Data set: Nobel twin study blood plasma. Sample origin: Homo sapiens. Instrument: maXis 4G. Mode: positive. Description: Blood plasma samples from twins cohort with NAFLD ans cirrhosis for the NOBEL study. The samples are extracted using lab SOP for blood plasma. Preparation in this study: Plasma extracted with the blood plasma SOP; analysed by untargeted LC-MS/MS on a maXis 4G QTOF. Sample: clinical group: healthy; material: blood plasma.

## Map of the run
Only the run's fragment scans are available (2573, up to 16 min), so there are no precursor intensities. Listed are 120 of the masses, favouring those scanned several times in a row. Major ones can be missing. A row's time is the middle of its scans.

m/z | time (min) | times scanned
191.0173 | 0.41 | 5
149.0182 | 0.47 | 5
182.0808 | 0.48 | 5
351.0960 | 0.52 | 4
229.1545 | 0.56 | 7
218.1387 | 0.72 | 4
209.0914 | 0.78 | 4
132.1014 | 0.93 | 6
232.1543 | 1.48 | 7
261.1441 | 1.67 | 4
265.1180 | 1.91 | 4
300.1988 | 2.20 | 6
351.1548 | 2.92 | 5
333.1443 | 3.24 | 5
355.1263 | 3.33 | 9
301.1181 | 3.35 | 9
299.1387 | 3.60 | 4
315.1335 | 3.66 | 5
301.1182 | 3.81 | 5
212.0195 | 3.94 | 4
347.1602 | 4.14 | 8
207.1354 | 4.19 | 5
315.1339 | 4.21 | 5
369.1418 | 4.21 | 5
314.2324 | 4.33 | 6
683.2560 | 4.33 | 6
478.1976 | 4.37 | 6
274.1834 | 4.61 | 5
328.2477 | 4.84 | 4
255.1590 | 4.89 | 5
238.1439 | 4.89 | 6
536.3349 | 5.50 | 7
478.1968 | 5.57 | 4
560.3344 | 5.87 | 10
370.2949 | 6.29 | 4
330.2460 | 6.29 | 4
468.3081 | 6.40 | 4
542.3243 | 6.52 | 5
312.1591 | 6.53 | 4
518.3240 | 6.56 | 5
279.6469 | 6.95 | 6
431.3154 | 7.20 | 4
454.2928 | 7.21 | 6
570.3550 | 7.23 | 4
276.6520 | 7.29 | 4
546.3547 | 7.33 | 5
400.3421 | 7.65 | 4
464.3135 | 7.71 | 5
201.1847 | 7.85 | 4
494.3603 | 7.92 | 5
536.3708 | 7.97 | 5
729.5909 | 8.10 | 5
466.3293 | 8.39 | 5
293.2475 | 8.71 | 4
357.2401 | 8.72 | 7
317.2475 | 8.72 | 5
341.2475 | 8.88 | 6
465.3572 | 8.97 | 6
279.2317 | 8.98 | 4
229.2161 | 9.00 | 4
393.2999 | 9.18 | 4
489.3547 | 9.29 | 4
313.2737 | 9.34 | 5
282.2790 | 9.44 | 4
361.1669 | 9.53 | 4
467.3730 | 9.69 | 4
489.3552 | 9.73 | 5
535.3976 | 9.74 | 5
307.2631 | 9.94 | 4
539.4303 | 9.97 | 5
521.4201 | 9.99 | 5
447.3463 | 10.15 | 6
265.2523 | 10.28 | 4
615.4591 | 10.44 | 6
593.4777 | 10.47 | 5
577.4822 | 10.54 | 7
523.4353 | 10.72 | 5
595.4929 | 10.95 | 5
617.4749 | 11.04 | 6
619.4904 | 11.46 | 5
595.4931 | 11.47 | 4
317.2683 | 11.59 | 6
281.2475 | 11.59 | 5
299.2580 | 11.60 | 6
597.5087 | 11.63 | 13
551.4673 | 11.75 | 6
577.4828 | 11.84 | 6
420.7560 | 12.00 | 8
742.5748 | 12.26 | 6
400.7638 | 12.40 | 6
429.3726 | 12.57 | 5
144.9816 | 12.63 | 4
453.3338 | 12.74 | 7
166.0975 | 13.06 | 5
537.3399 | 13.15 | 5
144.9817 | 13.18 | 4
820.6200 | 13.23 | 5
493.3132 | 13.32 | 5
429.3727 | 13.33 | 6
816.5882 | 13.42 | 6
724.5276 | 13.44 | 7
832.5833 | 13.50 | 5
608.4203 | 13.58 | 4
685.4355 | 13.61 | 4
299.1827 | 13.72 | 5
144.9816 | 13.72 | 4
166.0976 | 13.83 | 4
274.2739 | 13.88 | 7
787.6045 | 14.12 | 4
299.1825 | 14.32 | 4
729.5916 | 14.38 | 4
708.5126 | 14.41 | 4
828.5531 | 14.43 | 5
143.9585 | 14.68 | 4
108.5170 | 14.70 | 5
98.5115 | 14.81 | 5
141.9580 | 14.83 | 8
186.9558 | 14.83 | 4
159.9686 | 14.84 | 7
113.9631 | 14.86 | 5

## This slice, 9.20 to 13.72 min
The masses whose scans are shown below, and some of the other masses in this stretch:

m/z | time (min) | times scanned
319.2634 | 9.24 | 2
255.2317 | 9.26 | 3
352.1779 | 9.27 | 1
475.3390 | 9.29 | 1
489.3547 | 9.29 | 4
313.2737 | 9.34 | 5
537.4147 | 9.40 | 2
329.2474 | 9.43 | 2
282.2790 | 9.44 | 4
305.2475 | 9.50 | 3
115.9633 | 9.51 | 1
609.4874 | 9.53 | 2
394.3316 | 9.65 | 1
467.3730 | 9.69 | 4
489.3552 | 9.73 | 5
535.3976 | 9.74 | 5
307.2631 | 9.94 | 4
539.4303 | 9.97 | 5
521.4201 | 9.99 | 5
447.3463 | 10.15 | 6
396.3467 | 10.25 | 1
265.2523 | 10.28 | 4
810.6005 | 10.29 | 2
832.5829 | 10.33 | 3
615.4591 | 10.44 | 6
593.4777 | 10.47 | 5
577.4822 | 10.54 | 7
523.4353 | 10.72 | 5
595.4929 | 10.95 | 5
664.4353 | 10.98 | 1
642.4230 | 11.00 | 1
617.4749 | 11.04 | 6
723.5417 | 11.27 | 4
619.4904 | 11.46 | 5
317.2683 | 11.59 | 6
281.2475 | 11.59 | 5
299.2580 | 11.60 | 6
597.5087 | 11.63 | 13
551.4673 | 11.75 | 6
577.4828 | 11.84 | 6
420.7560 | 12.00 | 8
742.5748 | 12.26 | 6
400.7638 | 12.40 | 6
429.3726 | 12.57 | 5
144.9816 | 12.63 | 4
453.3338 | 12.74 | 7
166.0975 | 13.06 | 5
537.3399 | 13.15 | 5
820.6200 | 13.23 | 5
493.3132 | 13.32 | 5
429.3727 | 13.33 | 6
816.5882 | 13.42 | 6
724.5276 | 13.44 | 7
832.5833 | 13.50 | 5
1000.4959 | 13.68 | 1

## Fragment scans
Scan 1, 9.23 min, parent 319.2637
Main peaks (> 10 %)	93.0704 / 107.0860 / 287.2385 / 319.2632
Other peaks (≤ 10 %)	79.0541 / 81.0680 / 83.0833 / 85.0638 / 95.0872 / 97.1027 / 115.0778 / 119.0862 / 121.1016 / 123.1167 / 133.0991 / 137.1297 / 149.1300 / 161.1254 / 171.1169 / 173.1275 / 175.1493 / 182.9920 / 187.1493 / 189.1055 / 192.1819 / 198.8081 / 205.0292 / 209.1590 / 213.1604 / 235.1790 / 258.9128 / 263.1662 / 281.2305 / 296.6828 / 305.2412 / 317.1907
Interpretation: Ion formula C21H35O2+; adduct and structure open. A better scan would help confirm this.

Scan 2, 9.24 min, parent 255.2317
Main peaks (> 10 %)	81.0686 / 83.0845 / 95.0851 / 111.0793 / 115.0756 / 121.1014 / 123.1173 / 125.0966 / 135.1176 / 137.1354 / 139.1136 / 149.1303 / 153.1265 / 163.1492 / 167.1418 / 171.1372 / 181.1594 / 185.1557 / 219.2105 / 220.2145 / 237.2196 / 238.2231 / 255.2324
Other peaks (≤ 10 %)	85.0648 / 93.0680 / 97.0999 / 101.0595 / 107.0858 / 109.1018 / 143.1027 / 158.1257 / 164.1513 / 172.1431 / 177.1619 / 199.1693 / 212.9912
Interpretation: A weak lead: FA 16:1, C16H30O2, [M+H]+.
Peak formulas, by exact mass:
- 81.0686 C6H9+
- 83.0845 C6H11+
- 85.0648 C5H9O+
- 95.0851 C7H11+
- 97.0999 C7H13+
- 101.0595 C5H9O2+
- 107.0858 C8H11+
- 111.0793 C7H11O+
- 115.0756 C6H11O2+
- 121.1014 C9H13+
- 153.1265 C10H17O+
- 167.1418 C11H19O+
- 171.1372 C10H19O2+
- 219.2105 C16H27+
- 237.2196 C16H29O+
- 255.2324 C16H31O2+ precursor

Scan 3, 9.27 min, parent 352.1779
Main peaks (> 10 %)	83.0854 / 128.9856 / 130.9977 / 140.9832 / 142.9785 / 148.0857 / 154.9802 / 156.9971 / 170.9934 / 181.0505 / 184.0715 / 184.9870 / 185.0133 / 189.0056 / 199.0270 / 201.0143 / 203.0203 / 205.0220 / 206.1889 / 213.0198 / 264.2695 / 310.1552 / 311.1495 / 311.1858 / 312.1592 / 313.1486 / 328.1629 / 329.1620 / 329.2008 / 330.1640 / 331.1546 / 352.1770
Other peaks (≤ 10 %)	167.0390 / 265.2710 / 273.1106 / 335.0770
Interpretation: Fragments with one fitting formula: 148.0857 C8H10N3+, 83.0854 C6H11+.

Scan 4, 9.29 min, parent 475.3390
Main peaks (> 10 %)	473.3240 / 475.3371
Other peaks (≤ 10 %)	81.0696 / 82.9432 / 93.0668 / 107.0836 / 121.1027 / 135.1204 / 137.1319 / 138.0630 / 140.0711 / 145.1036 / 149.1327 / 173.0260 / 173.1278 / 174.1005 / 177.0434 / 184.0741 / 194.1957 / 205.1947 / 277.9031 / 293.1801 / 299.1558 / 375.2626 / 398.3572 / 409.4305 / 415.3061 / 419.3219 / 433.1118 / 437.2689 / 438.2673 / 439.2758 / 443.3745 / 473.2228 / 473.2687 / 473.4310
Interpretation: Fragments with one fitting formula: 173.1278 C8H17N2O2+, 137.1319 C10H17+, 81.0696 C6H9+.

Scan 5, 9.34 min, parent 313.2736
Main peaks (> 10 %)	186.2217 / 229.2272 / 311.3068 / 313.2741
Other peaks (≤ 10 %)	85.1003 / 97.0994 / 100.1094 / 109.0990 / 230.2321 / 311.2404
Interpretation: Ion formula C19H37O3+; adduct and structure open. A better scan would help confirm this. Some main peaks are unassigned, so the spectrum may be mixed.

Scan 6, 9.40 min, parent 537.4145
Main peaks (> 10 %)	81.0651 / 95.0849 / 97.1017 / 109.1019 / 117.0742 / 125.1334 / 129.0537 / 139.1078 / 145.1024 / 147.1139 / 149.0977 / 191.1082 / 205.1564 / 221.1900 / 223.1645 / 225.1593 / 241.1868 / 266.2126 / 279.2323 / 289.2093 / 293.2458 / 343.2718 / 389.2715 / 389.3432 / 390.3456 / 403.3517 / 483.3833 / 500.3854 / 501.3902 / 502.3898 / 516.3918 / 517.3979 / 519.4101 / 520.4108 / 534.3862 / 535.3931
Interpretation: Ion formula probably C32H57O6+.

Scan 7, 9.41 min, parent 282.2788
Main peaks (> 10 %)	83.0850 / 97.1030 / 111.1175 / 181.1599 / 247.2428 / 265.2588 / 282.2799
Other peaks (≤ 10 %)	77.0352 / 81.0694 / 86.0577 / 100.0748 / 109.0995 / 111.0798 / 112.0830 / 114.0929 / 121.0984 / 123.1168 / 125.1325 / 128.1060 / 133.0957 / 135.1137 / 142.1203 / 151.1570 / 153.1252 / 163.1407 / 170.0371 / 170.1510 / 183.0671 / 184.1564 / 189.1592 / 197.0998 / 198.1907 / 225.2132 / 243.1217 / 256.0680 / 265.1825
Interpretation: Fragments with one fitting formula: 128.1060 C7H14NO+, 125.1325 C9H17+, 123.1168 C9H15+, 111.0798 C7H11O+, 83.0850 C6H11+, 81.0694 C6H9+.

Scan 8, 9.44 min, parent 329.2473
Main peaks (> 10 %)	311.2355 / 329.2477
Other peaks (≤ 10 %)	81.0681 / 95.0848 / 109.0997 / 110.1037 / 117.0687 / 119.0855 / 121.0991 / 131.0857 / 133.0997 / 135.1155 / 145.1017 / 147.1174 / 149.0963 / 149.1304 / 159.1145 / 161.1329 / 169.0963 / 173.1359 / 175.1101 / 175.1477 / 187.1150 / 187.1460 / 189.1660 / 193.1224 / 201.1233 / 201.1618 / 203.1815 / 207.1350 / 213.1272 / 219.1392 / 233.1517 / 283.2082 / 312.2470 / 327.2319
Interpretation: Ion formula C22H33O2+; adduct and structure open.

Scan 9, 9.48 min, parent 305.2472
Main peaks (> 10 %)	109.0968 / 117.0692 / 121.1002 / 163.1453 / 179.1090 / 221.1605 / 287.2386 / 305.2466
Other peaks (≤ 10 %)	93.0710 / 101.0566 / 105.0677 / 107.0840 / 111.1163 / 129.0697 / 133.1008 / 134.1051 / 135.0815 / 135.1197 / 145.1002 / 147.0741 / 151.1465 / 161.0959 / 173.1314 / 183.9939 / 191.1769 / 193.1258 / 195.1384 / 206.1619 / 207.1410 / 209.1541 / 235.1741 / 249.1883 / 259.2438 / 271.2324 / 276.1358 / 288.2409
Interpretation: Ion formula C20H33O2+; adduct and structure open.

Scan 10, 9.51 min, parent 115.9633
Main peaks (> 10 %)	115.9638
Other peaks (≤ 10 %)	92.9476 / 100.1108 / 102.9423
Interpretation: Reads as inorganic or metal-containing ion. A better scan would help confirm this.

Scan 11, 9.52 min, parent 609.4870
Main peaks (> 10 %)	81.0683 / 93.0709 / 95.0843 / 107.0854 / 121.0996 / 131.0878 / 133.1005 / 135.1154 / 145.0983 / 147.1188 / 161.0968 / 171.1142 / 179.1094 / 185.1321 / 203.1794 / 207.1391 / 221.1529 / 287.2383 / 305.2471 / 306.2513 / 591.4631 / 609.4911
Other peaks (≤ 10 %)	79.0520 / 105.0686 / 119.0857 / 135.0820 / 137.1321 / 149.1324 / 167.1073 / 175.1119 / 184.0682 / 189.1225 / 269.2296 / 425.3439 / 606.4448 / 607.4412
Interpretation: Ion formula C40H65O4+; adduct and structure open. A better scan would help confirm this.
Peak formulas, by exact mass:
- 95.0843 C7H11+
- 105.0686 C8H9+
- 107.0854 C8H11+
- 119.0857 C9H11+
- 121.0996 C9H13+
- 133.1005 C10H13+
- 135.1154 C10H15+
- 137.1321 C10H17+
- 149.1324 C11H17+
- 175.1119 C12H15O+
- 185.1321 C14H17+
- 203.1794 C15H23+
- 221.1529 C14H21O2+
- 305.2471 C20H33O2+
- 609.4911 C40H65O4+ precursor

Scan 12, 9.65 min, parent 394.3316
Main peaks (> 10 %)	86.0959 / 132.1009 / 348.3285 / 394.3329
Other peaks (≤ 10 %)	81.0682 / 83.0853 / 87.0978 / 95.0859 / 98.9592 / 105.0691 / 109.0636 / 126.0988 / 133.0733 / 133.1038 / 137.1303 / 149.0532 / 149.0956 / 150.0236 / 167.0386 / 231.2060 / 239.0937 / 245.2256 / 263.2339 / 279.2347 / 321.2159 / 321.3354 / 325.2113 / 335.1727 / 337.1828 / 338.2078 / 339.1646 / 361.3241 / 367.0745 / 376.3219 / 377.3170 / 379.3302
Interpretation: Tentative formulas, best first: C24H44NO3+ 0.96. Top candidate: [M+H]+ of C24H43NO3. If C24H44NO3+: assigned ions: 132.1009 C6H14NO2+, 86.0959 C5H12N+, 83.0853 C6H11+. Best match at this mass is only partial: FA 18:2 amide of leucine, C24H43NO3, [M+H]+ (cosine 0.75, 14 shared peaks).

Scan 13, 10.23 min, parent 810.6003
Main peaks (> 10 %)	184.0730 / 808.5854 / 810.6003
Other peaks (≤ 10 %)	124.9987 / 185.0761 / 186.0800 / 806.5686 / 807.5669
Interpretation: PC 38:4, C46H84NO8P, [M+H]+; phosphatidylcholine by its class-specific fragments.
Peak formulas, by exact mass:
- 124.9987 C2H6O4P+
- 184.0730 C5H15NO4P+
- 810.6003 C46H85NO8P+ precursor

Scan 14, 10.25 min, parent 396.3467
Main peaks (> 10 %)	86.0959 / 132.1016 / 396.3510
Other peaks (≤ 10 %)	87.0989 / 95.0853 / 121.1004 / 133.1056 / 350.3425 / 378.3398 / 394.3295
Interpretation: Level 3: C24H45NO3 | [M+H]+ | FA 18:1 amide of leucine or isomer. Double-bond position and branching are not determined.
Peak formulas, by exact mass:
- 86.0959 C5H12N+
- 95.0853 C7H11+
- 121.1004 C9H13+
- 132.1016 C6H14NO2+

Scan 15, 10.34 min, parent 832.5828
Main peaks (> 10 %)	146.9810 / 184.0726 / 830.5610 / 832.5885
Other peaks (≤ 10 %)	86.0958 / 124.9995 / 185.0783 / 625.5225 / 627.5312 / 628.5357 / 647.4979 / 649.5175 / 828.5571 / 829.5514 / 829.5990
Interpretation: Elutes with scan 13, and the two masses fit one molecule, C46H84NO8P, as [M+H]+ there and [M+Na]+ here. The ion is then C46H84NNaO8P+.
Peak formulas, by exact mass:
- 146.9810 C2H5NaO4P+
- 649.5175 C43H69O4+
- 832.5885 C46H84NNaO8P+ precursor

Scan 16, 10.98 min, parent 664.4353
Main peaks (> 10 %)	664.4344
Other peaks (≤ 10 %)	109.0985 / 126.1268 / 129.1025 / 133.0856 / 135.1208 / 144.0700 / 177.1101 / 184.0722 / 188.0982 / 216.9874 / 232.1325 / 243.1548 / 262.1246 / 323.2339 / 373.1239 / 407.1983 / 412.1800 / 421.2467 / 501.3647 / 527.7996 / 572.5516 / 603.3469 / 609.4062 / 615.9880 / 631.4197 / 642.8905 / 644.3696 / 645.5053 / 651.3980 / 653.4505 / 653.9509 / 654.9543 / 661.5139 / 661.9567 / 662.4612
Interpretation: The ion is best explained as C37H63NO7P+.
Peak formulas, by exact mass:
- 126.1268 C8H16N+
- 184.0722 C5H15NO4P+
- 232.1325 C14H18NO2+
- 323.2339 C16H36O4P+
- 421.2467 C24H38O4P+
- 664.4344 C37H63NO7P+ precursor

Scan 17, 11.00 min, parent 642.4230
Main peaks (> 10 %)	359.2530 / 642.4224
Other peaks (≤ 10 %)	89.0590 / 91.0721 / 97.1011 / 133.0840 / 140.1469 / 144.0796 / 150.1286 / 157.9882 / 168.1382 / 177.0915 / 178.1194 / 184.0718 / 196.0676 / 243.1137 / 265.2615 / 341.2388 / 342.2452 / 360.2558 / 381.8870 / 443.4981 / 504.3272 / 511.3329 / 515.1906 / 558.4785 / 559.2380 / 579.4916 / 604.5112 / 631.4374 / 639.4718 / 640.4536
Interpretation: Fragments with one fitting formula: 168.1382 C10H18NO+, 144.0796 C10H10N+, 97.1011 C7H13+, 89.0590 C4H9O2+.

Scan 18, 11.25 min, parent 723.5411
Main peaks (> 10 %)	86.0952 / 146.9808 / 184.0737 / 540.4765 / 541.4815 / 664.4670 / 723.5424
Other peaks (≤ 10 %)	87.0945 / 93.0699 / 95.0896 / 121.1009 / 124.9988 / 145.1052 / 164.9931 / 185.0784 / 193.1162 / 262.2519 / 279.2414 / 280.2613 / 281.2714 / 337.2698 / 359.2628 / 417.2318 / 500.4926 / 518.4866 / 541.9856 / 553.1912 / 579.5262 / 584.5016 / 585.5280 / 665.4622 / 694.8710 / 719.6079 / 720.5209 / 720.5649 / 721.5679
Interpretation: Losses from the precursor: C3H9N to 664.4670. Fragments with one fitting formula: 121.1009 C9H13+.

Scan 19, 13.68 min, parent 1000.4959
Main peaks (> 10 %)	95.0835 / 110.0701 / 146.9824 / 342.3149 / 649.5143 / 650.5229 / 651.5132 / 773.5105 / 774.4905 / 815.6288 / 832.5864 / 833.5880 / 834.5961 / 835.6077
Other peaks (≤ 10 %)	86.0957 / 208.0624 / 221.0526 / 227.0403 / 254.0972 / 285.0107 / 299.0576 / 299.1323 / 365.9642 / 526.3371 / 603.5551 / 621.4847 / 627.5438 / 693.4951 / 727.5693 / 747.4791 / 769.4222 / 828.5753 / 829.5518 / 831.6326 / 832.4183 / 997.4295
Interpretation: Fragments with one fitting formula: 110.0701 C5H8N3+, 86.0957 C5H12N+.

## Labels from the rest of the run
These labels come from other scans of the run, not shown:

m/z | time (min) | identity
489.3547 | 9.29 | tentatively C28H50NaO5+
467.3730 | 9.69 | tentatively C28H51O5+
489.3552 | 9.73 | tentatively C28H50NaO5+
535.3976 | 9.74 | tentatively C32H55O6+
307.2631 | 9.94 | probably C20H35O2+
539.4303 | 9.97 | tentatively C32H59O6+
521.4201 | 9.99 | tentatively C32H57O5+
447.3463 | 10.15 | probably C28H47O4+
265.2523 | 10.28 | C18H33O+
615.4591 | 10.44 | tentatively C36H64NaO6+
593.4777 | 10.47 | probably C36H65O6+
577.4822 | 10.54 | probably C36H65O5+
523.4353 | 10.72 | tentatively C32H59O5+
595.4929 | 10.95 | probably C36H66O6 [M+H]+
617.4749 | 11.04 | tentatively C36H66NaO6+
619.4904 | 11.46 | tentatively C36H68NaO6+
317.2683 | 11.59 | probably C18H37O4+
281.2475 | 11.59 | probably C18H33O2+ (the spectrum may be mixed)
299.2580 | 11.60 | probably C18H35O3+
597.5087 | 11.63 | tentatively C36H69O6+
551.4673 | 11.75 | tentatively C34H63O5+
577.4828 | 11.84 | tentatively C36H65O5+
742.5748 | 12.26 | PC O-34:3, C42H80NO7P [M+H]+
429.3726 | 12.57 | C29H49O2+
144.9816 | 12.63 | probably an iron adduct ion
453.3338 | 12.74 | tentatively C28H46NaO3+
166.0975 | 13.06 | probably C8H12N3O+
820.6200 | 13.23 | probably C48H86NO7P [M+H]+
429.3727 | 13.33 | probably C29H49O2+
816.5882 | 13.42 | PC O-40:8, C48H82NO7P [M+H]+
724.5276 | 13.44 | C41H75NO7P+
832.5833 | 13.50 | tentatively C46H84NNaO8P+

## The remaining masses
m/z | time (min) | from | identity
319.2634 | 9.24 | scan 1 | probably C21H35O2+
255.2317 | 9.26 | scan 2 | tentatively FA 16:1, C16H30O2 [M+H]+
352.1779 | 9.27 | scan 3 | unassigned
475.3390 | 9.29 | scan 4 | unassigned
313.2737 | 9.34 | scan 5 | probably C19H37O3+ (the spectrum may be mixed)
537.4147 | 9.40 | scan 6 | tentatively C32H57O6+
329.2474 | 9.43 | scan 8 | probably C22H33O2+
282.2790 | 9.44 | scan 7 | unassigned
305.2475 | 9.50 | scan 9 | probably C20H33O2+
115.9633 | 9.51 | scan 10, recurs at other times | probably an inorganic or metal-containing ion (perhaps background, or a peak's tail)
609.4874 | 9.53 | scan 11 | probably C40H65O4+
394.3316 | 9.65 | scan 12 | unassigned
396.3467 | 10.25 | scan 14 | tentatively FA 18:1 amide of leucine or an isomer, C24H45NO3 [M+H]+
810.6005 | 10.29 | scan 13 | PC 38:4, C46H84NO8P [M+H]+
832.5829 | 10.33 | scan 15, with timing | probably [M+Na]+ of the molecule that gives 810.6005 (PC 38:4)
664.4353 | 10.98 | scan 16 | C37H63NO7P+
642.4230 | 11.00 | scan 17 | unassigned
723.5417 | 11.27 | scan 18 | unassigned
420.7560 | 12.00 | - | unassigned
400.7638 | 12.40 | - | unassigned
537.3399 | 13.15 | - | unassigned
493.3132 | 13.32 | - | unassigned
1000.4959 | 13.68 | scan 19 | unassigned

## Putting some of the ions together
- At 10.29 min, 2 masses probably come from one molecule, PC 38:4 (C46H84NO8P): 810.6005 [M+H]+ and 832.5829 [M+Na]+.